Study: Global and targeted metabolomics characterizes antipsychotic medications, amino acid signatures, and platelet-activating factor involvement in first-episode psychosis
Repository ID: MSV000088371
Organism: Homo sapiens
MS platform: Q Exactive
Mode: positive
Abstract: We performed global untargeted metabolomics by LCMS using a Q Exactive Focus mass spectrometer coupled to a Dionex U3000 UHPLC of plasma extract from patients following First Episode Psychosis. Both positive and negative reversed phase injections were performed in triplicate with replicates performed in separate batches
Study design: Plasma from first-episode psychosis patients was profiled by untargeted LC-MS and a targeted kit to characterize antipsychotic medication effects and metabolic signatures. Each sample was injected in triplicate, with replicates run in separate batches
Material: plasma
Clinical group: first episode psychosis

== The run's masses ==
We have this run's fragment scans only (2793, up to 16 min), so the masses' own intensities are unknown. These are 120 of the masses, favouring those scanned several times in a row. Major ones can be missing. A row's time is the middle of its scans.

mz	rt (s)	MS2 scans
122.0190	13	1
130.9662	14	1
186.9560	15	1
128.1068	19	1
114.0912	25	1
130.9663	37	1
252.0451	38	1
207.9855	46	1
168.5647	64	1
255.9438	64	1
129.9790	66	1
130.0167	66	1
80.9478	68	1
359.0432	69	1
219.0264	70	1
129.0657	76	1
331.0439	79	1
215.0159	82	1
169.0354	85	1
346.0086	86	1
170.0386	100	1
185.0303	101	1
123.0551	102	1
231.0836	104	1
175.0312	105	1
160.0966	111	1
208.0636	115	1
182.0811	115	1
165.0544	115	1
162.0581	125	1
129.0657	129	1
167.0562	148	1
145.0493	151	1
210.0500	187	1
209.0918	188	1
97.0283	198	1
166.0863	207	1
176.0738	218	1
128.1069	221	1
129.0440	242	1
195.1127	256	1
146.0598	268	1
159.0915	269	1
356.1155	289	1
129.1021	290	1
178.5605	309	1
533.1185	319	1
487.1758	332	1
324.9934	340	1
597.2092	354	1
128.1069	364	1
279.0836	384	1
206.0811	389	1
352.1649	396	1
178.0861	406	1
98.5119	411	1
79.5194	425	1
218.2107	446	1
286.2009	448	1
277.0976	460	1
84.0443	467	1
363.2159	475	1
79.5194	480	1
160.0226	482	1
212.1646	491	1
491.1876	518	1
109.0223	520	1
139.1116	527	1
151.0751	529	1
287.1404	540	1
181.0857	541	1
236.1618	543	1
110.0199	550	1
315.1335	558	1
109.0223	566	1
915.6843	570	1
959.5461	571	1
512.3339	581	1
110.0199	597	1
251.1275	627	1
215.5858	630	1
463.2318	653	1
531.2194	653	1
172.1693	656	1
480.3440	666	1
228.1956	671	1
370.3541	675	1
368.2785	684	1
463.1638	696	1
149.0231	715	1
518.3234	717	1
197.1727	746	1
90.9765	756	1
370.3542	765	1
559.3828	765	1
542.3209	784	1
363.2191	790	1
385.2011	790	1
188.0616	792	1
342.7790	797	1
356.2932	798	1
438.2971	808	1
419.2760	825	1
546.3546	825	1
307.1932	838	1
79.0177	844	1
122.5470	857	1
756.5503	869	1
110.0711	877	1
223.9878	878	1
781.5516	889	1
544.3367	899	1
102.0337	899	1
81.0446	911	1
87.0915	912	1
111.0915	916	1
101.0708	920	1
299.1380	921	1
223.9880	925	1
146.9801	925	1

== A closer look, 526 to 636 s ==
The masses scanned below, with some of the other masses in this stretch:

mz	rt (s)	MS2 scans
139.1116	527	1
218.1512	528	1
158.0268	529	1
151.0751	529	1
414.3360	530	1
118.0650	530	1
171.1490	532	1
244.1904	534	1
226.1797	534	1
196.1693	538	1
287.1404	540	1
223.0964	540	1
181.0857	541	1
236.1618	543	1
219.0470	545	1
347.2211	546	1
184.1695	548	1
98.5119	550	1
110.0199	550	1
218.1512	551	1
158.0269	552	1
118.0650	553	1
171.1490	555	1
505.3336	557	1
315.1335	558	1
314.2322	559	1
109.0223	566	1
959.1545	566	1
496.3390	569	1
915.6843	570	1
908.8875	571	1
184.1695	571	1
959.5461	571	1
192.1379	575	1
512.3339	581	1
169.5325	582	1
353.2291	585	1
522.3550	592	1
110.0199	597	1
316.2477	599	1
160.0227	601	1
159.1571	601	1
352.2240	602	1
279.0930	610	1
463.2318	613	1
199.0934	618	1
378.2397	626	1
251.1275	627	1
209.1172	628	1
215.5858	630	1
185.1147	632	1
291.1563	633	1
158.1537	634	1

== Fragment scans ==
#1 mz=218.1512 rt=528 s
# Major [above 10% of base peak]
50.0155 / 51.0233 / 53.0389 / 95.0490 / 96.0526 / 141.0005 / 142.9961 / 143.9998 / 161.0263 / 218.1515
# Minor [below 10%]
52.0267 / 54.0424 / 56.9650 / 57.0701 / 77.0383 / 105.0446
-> The ion is C12H21NNaO+. Another ion of the same compound would help confirm this. Confidence 0.97.
Peak formulas, by exact mass: 218.1515 = precursor | 95.0490 = C6H7O+ | 77.0383 = C6H5+ | 57.0701 = C4H9+ | 53.0389 = C4H5+ | 51.0233 = C4H3+ | 50.0155 = C4H2+•

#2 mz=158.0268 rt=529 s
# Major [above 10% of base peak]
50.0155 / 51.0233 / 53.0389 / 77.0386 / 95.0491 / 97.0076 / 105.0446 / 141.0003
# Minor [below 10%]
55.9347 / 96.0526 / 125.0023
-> Formula C6H7NO2S, ion [M+H]+. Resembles Benzenesulfonamide (NS(=O)(=O)c1ccccc1) but not peak for peak; possibly an isomer.
Peak formulas, by exact mass: 95.0491 = C6H7O+ (loss of HNOS) | 77.0386 = C6H5+ (loss of H3NO2S) | 53.0389 = C4H5+ | 51.0233 = C4H3+ | 50.0155 = C4H2+•

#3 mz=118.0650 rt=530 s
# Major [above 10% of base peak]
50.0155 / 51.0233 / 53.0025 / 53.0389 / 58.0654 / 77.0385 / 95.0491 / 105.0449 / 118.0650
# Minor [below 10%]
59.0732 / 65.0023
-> The ion is C8H8N+. Confidence 0.99.
Peak formulas, by exact mass: 118.0650 = precursor | 77.0385 = C6H5+ (loss of C2H3N) | 53.0389 = C4H5+ (loss of C4H3N) | 51.0233 = C4H3+ (loss of C4H5N) | 50.0155 = C4H2+•

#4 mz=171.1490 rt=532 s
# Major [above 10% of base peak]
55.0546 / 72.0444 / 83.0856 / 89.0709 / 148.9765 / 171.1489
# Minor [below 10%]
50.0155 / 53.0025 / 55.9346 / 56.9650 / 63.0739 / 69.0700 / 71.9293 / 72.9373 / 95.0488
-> Likely formula C9H18N2O ([M+H]+, ion C9H19N2O+). Confidence 0.97.
Peak formulas, by exact mass: 171.1489 = precursor | 89.0709 = C3H9N2O+ (loss of C6H10) | 83.0856 = C6H11+ (loss of C3H8N2O) | 72.0444 = C3H6NO+ (loss of C6H13N) | 69.0700 = C5H9+ | 55.0546 = C4H7+ | 53.0025 = C3HO+
Candidates for C9H18N2O [M+H]+, with the chance of each: 3-Cyclohexyl-1,1-dimethylurea, CN(C)C(=O)NC1CCCCC1 0.40 | not listed 0.60

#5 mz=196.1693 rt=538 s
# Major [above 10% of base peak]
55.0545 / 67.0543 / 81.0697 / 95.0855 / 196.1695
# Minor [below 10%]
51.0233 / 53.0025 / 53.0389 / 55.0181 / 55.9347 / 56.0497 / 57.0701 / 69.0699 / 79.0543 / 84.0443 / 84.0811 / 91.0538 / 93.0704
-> Likely formula C12H21NO ([M+H]+, ion C12H22NO+). Confidence 0.74.
Peak formulas, by exact mass: 196.1695 = precursor | 95.0855 = C7H11+ | 93.0704 = C7H9+ | 91.0538 = C7H7+ | 84.0811 = C5H10N+ | 84.0443 = C4H6NO+ | 81.0697 = C6H9+ | 79.0543 = C6H7+ | 69.0699 = C5H9+ | 67.0543 = C5H7+ | 57.0701 = C4H9+ | 56.0497 = C3H6N+ | 55.0545 = C4H7+ | 55.0181 = C3H3O+ | 53.0389 = C4H5+ | 53.0025 = C3HO+ | 51.0233 = C4H3+
Candidates for C12H21NO [M+H]+, with the chance of each: 5-[(E)-oct-1-enyl]pyrrolidin-2-one, CCCCCCC=CC1CCC(=O)N1 0.16 | not listed 0.84

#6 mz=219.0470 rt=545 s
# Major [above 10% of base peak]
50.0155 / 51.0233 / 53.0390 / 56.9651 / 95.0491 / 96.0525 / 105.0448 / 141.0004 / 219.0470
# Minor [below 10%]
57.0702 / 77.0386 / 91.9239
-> [M+H]+ of C12H10O2S: Diphenylsulfone, O=S(=O)(c1ccccc1)c1ccccc1. Confidence 0.93. Likely class: Benzene and substituted derivatives.
Peak formulas, by exact mass: 219.0470 = precursor | 141.0004 = C6H5O2S+ (loss of C6H6) | 95.0491 = C6H7O+ | 77.0386 = C6H5+ phenyl | 53.0390 = C4H5+ | 51.0233 = C4H3+ | 50.0155 = C4H2+•
Candidates for C12H10O2S [M+H]+, with the chance of each: Diphenylsulfone, O=S(=O)(c1ccccc1)c1ccccc1 0.93 | not listed 0.07

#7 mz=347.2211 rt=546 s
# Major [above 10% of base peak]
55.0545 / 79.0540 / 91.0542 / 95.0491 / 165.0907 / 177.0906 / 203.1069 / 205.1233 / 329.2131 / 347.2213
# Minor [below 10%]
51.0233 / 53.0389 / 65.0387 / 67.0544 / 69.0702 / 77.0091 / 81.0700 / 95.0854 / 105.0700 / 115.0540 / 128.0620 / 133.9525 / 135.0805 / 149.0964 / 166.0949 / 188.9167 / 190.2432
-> Likely formula C21H30O4 ([M+H]+, ion C21H31O4+). Confidence 0.86.
Peak formulas, by exact mass: 347.2213 = precursor | 203.1069 = C13H15O2+ | 177.0906 = C11H13O2+ | 165.0907 = C10H13O2+ | 149.0964 = C10H13O+ | 135.0805 = C9H11O+ | 115.0540 = C9H7+ | 105.0700 = C8H9+ | 95.0854 = C7H11+ | 95.0491 = C6H7O+ | 91.0542 = C7H7+ | 81.0700 = C6H9+ | 79.0540 = C6H7+ | 69.0702 = C5H9+ | 67.0544 = C5H7+ | 65.0387 = C5H5+ | 55.0545 = C4H7+ | 53.0389 = C4H5+ | 51.0233 = C4H3+
Candidates for C21H30O4 [M+H]+, with the chance of each: Cc1c(C)c2c(c(C)c1O)C=CC(C)(CCCC(C)CCC(=O)O)O2 (in silico) 0.11 | CC(=O)Oc1c(C)c(C)c2c(c1C)CCC(C)(CCCC1(C)CO1)O2 0.07 | CCOC(=O)C(C)=CCCC1(C)CCc2c(C)c(O)c(C)c(C)c2O1 0.06 | not listed 0.76

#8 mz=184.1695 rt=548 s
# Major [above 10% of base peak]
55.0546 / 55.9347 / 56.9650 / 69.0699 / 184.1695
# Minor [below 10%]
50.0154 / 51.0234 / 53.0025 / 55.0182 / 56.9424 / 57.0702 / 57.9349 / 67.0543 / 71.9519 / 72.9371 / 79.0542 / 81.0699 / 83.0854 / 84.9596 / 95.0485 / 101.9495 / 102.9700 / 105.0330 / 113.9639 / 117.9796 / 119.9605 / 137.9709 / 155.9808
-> The ion is C11H22NO+. Confidence 0.98.
Peak formulas, by exact mass: 184.1695 = precursor | 95.0485 = C6H7O+ | 83.0854 = C6H11+ | 81.0699 = C6H9+ | 79.0542 = C6H7+ | 69.0699 = C5H9+ | 67.0543 = C5H7+ | 57.0702 = C4H9+ | 55.0546 = C4H7+ | 55.0182 = C3H3O+ | 53.0025 = C3HO+ | 51.0234 = C4H3+

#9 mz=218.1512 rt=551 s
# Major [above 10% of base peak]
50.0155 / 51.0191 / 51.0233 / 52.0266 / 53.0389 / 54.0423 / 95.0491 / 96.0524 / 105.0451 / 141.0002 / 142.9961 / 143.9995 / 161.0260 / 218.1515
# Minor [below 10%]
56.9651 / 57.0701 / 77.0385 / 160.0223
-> The ion is C12H21NNaO+. Another ion of the same compound would help confirm this. Confidence 0.97.
Peak formulas, by exact mass: 218.1515 = precursor | 95.0491 = C6H7O+ | 77.0385 = C6H5+ | 57.0701 = C4H9+ | 53.0389 = C4H5+ | 51.0233 = C4H3+ | 50.0155 = C4H2+•

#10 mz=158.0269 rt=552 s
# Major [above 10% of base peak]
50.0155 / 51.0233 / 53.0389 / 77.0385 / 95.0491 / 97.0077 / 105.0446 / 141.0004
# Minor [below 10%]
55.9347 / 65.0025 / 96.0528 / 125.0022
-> C6H7NO2S, [M+H]+: Benzenesulfonamide or an isomer (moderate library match). c1cccc(S(N)(=O)=O)c1.
Peak formulas, by exact mass: 95.0491 = C6H7O+ (loss of HNOS) | 77.0385 = C6H5+ (loss of H3NO2S) | 65.0025 = C4HO+ (loss of C2H7NOS) | 53.0389 = C4H5+ | 51.0233 = C4H3+ | 50.0155 = C4H2+•

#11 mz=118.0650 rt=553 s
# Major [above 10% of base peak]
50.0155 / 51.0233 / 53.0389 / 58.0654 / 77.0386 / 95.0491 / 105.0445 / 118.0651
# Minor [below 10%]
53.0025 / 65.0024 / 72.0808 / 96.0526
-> The ion is C8H8N+. Confidence 0.99.
Peak formulas, by exact mass: 118.0651 = precursor | 77.0386 = C6H5+ (loss of C2H3N) | 53.0389 = C4H5+ (loss of C4H3N) | 51.0233 = C4H3+ (loss of C4H5N) | 50.0155 = C4H2+•

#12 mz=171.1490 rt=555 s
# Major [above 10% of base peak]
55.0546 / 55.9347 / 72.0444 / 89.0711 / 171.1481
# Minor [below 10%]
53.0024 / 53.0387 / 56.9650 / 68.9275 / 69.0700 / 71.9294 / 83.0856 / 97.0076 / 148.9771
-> Likely formula C9H18N2O ([M+H]+, ion C9H19N2O+). Confidence 0.94.
Peak formulas, by exact mass: 171.1481 = precursor | 89.0711 = C3H9N2O+ (loss of C6H10) | 83.0856 = C6H11+ (loss of C3H8N2O) | 72.0444 = C3H6NO+ (loss of C6H13N) | 69.0700 = C5H9+ | 55.0546 = C4H7+ | 53.0387 = C4H5+ | 53.0024 = C3HO+
Candidates for C9H18N2O [M+H]+, with the chance of each: 3-Cyclohexyl-1,1-dimethylurea, CN(C)C(=O)NC1CCCCC1 0.30 | N,N,4,4,6-pentamethyl-5,6-dihydro-1,3-oxazin-2-amine, CC1CC(C)(C)N=C(N(C)C)O1 0.03 | not listed 0.67

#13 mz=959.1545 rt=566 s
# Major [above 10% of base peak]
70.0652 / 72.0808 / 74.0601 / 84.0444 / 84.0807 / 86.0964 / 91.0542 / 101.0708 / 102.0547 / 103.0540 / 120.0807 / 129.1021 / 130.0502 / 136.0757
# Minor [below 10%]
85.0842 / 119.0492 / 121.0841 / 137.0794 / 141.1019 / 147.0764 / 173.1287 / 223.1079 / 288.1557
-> By mass alone: 173.1287 C8H17N2O2+, 147.0764 C5H11N2O3+, 136.0757 C8H10NO+, 130.0502 C5H8NO3+, 129.1021 C6H13N2O+, 120.0807 C8H10N+, 103.0540 C8H7+, 102.0547 C4H8NO2+, 101.0708 C4H9N2O+, 91.0542 C7H7+, 86.0964 C5H12N+, 84.0807 C5H10N+, 84.0444 C4H6NO+, 74.0601 C3H8NO+, 72.0808 C4H10N+, 70.0652 C4H8N+. No formula scored well. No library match.

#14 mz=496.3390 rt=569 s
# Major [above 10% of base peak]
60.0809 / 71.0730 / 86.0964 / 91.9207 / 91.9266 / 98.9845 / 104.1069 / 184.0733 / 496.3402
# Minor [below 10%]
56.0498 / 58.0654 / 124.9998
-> [M+H]+ of LPC 16:0, C24H50NO7P (rule-based lipid annotation).
Peak formulas, by exact mass: 496.3402 = precursor | 184.0733 = C5H15NO4P+ | 124.9998 = C2H6O4P+ | 104.1069 = C5H14NO+ | 98.9845 = H4O4P+ | 86.0964 = C5H12N+ | 60.0809 = C3H10N+ | 58.0654 = C3H8N+ | 56.0498 = C3H6N+

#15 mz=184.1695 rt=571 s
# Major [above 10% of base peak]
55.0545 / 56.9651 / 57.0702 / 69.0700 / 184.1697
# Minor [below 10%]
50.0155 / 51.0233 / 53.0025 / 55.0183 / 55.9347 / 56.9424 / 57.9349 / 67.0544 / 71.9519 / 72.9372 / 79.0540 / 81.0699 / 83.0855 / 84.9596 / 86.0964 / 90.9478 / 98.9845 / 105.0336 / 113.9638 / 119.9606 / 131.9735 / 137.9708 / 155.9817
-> The ion is C11H22NO+. Confidence 0.98.
Peak formulas, by exact mass: 184.1697 = precursor | 86.0964 = C5H12N+ (loss of C6H10O) | 83.0855 = C6H11+ | 81.0699 = C6H9+ | 79.0540 = C6H7+ | 69.0700 = C5H9+ | 67.0544 = C5H7+ | 57.0702 = C4H9+ | 55.0545 = C4H7+ | 55.0183 = C3H3O+ | 53.0025 = C3HO+ | 51.0233 = C4H3+

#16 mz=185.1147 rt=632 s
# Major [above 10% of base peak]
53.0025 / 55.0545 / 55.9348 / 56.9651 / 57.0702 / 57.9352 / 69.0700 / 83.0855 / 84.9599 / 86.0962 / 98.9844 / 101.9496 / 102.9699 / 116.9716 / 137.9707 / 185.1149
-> By mass alone: 57.0702 C4H9+. No formula scored well. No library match.

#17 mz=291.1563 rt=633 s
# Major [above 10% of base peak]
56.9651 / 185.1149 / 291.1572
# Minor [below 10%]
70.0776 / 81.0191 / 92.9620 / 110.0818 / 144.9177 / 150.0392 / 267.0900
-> Ion formula probably C15H24NaO4+. Confidence 0.66.
Peak formulas, by exact mass: 291.1572 = precursor | 185.1149 = C8H18NaO3+

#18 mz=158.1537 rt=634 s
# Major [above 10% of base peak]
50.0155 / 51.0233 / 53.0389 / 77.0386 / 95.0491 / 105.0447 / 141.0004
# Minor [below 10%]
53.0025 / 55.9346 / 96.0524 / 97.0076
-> Ion formula probably C9H20NO+. The call may need more than this one scan. Much of the strong signal is not assigned to this ion.

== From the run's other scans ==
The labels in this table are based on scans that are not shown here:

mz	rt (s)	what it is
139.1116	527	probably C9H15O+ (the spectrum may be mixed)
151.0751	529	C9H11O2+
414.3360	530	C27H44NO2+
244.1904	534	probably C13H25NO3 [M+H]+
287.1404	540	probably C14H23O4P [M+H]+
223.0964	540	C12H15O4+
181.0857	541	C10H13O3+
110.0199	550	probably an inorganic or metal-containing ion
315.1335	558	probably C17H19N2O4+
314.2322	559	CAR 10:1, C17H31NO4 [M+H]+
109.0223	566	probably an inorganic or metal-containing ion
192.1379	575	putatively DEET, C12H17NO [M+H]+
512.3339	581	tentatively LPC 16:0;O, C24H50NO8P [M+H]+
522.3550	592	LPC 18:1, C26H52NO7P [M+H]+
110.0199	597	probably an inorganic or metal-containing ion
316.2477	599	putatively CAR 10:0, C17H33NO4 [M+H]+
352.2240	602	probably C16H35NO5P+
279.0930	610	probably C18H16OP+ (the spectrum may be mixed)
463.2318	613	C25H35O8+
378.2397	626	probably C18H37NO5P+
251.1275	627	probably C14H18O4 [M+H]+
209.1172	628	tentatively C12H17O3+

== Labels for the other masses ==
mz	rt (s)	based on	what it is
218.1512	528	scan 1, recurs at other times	probably C12H21NNaO+ (perhaps background, or a peak's tail)
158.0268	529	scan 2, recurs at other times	tentatively Benzenesulfonamide or an isomer, C6H7NO2S [M+H]+ (perhaps background, or a peak's tail)
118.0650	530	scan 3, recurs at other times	C8H8N+ (perhaps background, or a peak's tail)
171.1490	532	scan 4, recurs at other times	probably C9H18N2O [M+H]+ (perhaps background, or a peak's tail)
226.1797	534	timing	probably [M+H-H2O]+ of the molecule that gives 244.1904 (C13H25NO3)
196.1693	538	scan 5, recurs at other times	probably C12H21NO [M+H]+ (perhaps background, or a peak's tail)
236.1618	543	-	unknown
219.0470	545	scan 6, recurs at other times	Diphenylsulfone, C12H10O2S [M+H]+, usually a lab contaminant (perhaps background, or a peak's tail)
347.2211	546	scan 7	probably C21H30O4 [M+H]+
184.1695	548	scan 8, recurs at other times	C11H22NO+ (perhaps background, or a peak's tail)
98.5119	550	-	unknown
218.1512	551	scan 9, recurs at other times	probably C12H21NNaO+ (perhaps background, or a peak's tail)
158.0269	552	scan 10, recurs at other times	tentatively Benzenesulfonamide or an isomer, C6H7NO2S [M+H]+ (perhaps background, or a peak's tail)
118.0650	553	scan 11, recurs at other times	C8H8N+ (perhaps background, or a peak's tail)
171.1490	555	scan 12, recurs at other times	probably C9H18N2O [M+H]+ (perhaps background, or a peak's tail)
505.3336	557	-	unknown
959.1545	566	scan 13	unknown
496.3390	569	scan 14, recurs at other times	LPC 16:0, C24H50NO7P [M+H]+ (perhaps background, or a peak's tail)
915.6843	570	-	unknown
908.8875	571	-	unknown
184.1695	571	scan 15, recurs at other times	C11H22NO+ (perhaps background, or a peak's tail)
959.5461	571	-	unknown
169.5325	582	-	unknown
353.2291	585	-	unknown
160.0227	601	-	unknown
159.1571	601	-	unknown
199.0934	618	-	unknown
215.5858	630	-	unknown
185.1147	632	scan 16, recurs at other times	unknown (perhaps background, or a peak's tail)
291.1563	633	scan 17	tentatively C15H24NaO4+
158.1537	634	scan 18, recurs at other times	tentatively C9H20NO+ (the spectrum may be mixed) (perhaps background, or a peak's tail)

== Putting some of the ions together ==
- At 534 s, 2 masses probably come from one molecule, C13H25NO3: 244.1904 [M+H]+ and 226.1797 [M+H-H2O]+.